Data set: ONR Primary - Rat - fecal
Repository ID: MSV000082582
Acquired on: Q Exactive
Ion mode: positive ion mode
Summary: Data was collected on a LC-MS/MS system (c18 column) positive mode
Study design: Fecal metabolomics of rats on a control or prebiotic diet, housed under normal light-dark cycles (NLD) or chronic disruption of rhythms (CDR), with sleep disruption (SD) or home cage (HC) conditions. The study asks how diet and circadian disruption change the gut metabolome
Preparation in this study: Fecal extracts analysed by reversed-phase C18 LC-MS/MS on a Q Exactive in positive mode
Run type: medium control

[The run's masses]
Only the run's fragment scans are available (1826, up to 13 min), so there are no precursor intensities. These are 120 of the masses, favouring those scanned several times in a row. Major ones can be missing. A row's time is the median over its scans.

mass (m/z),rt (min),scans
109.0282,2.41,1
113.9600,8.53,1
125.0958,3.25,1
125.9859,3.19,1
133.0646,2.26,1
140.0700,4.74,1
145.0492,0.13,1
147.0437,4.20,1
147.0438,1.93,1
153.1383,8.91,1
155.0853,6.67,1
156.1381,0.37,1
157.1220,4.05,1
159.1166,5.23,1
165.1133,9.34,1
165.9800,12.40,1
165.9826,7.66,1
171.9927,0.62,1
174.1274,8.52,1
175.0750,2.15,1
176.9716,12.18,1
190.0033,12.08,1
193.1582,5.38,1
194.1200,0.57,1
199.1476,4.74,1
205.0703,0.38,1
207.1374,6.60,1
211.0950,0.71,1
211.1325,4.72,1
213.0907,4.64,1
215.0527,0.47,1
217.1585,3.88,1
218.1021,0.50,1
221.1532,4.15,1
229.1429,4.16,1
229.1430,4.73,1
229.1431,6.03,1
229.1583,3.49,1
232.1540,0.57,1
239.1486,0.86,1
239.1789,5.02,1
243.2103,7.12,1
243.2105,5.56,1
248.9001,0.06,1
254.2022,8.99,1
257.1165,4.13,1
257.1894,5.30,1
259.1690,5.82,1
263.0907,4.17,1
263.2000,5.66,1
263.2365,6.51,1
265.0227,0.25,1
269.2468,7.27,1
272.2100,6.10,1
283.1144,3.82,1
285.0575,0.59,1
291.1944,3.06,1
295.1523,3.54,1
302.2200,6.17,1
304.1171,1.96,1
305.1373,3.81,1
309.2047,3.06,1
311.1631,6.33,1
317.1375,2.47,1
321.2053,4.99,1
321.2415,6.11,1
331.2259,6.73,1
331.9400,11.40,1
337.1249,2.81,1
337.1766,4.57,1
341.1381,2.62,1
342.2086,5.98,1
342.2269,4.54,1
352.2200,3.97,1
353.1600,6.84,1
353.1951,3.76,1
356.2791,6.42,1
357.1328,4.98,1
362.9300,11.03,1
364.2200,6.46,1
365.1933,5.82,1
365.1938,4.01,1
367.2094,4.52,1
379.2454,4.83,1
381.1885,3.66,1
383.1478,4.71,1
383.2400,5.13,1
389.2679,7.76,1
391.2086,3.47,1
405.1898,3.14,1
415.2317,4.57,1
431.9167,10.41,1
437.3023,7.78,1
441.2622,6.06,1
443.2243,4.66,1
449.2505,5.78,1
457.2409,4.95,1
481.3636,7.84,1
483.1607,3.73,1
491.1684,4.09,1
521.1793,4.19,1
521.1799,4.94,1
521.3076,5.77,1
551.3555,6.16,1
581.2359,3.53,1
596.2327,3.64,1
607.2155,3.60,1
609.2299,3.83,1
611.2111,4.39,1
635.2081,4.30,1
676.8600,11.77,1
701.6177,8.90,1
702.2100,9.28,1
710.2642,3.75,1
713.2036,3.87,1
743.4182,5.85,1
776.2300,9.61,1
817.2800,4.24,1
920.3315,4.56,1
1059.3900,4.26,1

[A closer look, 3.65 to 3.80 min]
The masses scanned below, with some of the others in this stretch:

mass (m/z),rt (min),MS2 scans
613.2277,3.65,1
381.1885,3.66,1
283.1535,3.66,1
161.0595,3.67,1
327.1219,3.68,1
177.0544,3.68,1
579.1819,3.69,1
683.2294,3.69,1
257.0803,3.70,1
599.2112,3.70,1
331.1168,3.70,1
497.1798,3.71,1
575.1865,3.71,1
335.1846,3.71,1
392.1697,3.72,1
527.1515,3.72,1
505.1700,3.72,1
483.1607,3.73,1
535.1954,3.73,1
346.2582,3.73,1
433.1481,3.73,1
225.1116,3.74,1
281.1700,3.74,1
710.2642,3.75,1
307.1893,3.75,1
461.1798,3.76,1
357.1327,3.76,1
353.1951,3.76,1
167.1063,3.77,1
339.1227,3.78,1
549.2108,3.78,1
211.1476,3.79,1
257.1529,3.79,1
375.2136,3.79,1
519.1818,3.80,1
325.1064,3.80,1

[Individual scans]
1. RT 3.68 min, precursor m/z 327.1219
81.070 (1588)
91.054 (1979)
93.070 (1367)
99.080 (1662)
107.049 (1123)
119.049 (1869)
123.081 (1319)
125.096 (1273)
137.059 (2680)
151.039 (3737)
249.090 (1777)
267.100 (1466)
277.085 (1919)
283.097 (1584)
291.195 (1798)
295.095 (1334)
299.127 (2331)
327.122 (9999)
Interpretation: The ion is C19H19O5+.

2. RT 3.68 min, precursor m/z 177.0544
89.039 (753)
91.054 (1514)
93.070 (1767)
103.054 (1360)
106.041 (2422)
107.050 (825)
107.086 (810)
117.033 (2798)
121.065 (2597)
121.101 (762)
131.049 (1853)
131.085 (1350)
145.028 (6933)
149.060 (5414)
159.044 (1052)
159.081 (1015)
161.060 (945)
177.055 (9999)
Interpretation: The ion is C10H9O3+.

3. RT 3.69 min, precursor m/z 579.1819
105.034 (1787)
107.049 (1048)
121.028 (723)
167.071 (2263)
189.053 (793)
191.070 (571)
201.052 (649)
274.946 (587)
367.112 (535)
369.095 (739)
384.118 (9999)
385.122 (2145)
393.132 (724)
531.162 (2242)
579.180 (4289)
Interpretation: Fragments with one fitting formula: 167.071 C9H11O3+, 107.049 C7H7O+. No formula scored well. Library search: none.

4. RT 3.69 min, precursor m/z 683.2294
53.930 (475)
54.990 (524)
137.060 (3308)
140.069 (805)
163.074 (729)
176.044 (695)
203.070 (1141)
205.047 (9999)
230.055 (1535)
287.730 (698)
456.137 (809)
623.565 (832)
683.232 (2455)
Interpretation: Likely formula C33H40O14 ([M+Na]+, ion C33H40NaO14+). Another ion of the same compound would help confirm this.

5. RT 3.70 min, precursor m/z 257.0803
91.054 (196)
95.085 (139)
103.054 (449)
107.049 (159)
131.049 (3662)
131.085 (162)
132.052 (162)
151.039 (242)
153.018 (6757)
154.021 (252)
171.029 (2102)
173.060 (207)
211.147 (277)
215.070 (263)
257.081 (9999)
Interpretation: [M+H]+ of Pinocembrin (C15H12O4); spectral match. O=C1CC(c2ccccc2)Oc2cc(O)cc(O)c21 Regioisomers cannot be ruled out by MS2.

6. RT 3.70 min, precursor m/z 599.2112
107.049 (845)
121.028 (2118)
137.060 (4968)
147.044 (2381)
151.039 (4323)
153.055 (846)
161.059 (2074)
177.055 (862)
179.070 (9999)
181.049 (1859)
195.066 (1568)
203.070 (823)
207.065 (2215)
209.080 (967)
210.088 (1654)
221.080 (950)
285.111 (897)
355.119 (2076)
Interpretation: Likely formula C31H34O12 ([M+H]+, ion C31H35O12+).

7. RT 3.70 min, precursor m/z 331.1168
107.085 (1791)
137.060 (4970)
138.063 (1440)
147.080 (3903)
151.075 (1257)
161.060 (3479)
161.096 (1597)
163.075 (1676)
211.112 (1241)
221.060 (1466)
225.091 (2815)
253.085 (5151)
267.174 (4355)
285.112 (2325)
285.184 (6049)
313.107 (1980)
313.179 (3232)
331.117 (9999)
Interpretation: Neutral losses: H2O to 313.107, CH2O2 to 285.112. Tentative composition C18H19O6+. A better scan would help confirm this.

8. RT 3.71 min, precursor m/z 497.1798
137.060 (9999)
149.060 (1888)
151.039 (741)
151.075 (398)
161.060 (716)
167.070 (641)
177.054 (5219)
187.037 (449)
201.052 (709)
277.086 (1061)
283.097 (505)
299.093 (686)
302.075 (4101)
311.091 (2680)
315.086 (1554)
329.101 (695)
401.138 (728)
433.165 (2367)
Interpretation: Neutral losses: CH2O2 + H2O to 433.165. Likely formula C27H28O9 ([M+H]+, ion C27H29O9+).

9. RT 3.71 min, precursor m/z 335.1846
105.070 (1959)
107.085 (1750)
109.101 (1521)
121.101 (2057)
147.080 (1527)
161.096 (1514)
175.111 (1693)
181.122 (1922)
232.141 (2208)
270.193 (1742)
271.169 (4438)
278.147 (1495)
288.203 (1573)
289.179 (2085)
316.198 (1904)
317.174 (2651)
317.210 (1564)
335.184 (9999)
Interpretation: The ion is C19H27O5+.

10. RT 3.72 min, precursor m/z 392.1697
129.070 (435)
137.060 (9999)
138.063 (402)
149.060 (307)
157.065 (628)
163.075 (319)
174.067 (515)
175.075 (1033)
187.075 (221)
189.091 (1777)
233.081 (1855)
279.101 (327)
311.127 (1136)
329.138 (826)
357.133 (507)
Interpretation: [M+NH4]+, C20H22O7, COc1cc(CC2COC(=O)C2(O)Cc2ccc(O)c(OC)c2)ccc1O, Nortrachelogenin [level 2]

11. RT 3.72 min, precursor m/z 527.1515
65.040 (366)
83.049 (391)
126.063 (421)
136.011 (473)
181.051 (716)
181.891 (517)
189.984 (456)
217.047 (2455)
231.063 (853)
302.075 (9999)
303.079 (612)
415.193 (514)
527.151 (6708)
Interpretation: Tentative composition C25H28NaO11+.

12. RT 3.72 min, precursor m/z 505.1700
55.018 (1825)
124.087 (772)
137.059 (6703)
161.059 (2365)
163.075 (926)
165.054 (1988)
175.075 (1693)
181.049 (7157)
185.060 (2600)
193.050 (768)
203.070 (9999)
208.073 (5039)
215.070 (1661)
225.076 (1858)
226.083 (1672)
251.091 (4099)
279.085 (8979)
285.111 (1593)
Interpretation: Tentative composition C25H29O11+.

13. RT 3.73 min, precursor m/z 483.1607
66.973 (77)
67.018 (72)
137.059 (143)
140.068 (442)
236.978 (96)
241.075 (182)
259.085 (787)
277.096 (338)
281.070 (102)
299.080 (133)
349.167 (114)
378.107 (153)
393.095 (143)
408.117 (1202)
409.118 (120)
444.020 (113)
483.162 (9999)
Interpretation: The ion is C24H28NaO9+. Another ion of the same compound would help confirm this.

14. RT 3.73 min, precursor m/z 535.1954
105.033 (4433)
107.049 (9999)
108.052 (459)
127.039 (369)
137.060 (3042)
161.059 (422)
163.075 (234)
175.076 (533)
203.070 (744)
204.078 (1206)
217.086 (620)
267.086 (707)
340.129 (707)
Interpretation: Tentative composition C30H31O9+. A better scan would help confirm this.
Chance of each structure for C30H30O9 [M+H]+:
- COc1cc(C2Oc3c(OC)cc(C4Oc5c(OC)cc(C=CC=O)cc5C4CO)cc3C2CO)ccc1O (0.31)
- something else (0.69)

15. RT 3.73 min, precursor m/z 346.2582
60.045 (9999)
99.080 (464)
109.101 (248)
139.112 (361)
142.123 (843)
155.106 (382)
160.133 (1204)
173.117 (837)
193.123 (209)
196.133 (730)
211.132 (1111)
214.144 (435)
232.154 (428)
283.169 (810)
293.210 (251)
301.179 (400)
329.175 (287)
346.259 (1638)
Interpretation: Tentative composition C18H36NO5+. A better scan would help confirm this.

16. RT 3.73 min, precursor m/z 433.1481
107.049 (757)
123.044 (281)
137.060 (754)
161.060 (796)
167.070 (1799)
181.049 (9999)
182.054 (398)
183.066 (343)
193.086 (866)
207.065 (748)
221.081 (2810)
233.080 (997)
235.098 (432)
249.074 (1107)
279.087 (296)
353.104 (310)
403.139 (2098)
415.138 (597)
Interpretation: Neutral losses: CH2O to 403.139. Likely formula C22H24O9 ([M+H]+, ion C22H25O9+).
Chance of each structure for C22H24O9 [M+H]+:
- C=C(C(=O)c1cc(OC)c(O)c(OC)c1)C(CO)C(=O)c1cc(OC)c(O)c(OC)c1 (0.18)
- COc1cc(C2OC(=O)C3C(c4cc(OC)c(O)c(OC)c4)OCC23)cc(OC)c1O (in silico) (0.09)
- something else (0.73)

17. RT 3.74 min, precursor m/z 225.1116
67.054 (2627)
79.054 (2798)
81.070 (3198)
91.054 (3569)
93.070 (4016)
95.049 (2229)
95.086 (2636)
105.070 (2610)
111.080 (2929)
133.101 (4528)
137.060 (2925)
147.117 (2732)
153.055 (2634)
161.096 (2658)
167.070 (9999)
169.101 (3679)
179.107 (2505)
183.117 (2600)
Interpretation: Likely formula C12H16O4 ([M+H]+, ion C12H17O4+).

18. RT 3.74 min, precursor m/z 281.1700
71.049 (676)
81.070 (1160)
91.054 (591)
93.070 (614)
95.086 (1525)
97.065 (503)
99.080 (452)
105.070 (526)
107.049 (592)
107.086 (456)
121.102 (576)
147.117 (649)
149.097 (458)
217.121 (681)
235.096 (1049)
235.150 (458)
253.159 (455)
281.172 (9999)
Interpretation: Fragments with one fitting formula: 107.049 C7H7O+, 95.086 C7H11+, 93.070 C7H9+, 81.070 C6H9+, 71.049 C4H7O+. No formula scored well. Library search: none.

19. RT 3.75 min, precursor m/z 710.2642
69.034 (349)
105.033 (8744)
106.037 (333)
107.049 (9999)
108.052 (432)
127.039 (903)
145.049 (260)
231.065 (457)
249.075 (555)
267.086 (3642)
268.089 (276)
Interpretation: Fragments with one fitting formula: 127.039 C6H7O3+, 107.049 C7H7O+. Formula candidates: C33H44NO16+ 0.74. Top candidate: [M+NH4]+ of C33H40O16. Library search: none.

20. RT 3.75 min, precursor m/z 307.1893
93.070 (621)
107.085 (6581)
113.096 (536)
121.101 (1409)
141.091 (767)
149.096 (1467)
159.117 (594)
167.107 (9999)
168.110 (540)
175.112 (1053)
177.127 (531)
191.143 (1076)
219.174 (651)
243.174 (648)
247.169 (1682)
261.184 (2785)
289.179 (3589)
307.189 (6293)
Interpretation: Tentative composition C18H27O4+.

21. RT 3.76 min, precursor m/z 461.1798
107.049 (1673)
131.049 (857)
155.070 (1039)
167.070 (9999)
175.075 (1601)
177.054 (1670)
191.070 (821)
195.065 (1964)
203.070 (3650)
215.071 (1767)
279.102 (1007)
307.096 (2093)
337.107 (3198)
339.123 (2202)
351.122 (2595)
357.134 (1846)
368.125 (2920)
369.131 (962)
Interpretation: Likely formula C24H28O9 ([M+H]+, ion C24H29O9+).

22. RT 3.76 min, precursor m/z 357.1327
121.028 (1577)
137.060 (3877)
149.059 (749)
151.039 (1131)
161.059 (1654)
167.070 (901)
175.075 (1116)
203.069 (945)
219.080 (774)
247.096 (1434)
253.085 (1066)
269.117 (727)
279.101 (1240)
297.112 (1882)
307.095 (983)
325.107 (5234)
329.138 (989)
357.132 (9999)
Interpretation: The ion is C20H21O6+.

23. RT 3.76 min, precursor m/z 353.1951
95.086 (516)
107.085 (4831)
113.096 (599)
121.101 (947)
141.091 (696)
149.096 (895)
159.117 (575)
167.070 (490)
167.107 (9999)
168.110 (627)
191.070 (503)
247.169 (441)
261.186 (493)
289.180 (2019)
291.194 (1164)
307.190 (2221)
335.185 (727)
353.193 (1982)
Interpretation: The ion is C19H29O6+.

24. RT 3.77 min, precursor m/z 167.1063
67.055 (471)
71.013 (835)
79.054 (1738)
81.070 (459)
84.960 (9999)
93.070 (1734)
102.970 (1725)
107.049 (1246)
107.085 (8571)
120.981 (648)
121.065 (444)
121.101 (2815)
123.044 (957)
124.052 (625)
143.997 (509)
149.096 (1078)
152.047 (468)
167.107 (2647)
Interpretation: Neutral losses: H2O to 149.096, CH2O2 to 121.101, C2H4O2 to 107.085. The ion is C10H15O2+.

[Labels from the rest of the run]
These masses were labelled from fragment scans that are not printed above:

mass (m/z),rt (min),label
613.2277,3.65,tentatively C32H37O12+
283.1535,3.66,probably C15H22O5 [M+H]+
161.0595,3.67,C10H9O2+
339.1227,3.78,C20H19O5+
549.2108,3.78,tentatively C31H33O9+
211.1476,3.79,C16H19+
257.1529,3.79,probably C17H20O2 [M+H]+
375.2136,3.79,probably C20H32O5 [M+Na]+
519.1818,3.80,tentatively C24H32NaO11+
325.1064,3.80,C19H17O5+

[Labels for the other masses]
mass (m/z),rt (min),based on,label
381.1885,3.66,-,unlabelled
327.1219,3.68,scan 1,C19H19O5+
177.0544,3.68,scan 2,C10H9O3+
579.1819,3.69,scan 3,unlabelled
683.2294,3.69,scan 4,probably C33H40O14 [M+Na]+
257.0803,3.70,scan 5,"putatively Pinocembrin, C15H12O4 [M+H]+"
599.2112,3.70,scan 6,probably C31H34O12 [M+H]+
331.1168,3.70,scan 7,tentatively C18H19O6+
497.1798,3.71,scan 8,probably C27H28O9 [M+H]+
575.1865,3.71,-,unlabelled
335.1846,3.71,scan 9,C19H27O5+
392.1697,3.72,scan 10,"putatively Nortrachelogenin, C20H22O7 [M+NH4]+"
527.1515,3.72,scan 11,tentatively C25H28NaO11+
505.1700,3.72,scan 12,tentatively C25H29O11+
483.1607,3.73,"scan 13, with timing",probably [M+Na]+ of the molecule that gives 461.1798 (C24H28O9)
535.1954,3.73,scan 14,tentatively C30H31O9+
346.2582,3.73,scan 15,tentatively C18H36NO5+
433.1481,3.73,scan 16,probably C22H24O9 [M+H]+
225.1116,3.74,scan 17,probably C12H16O4 [M+H]+
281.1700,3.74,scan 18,unlabelled
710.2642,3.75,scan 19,unlabelled
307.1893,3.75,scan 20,tentatively C18H27O4+
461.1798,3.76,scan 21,probably C24H28O9 [M+H]+
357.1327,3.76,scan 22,C20H21O6+
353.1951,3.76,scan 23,C19H29O6+
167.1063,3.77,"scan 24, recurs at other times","C10H15O2+ (perhaps background, or a peak's tail)"

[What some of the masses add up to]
- At 3.76 min, 2 masses probably come from one molecule, C24H28O9: 461.1798 [M+H]+ and 483.1607 [M+Na]+.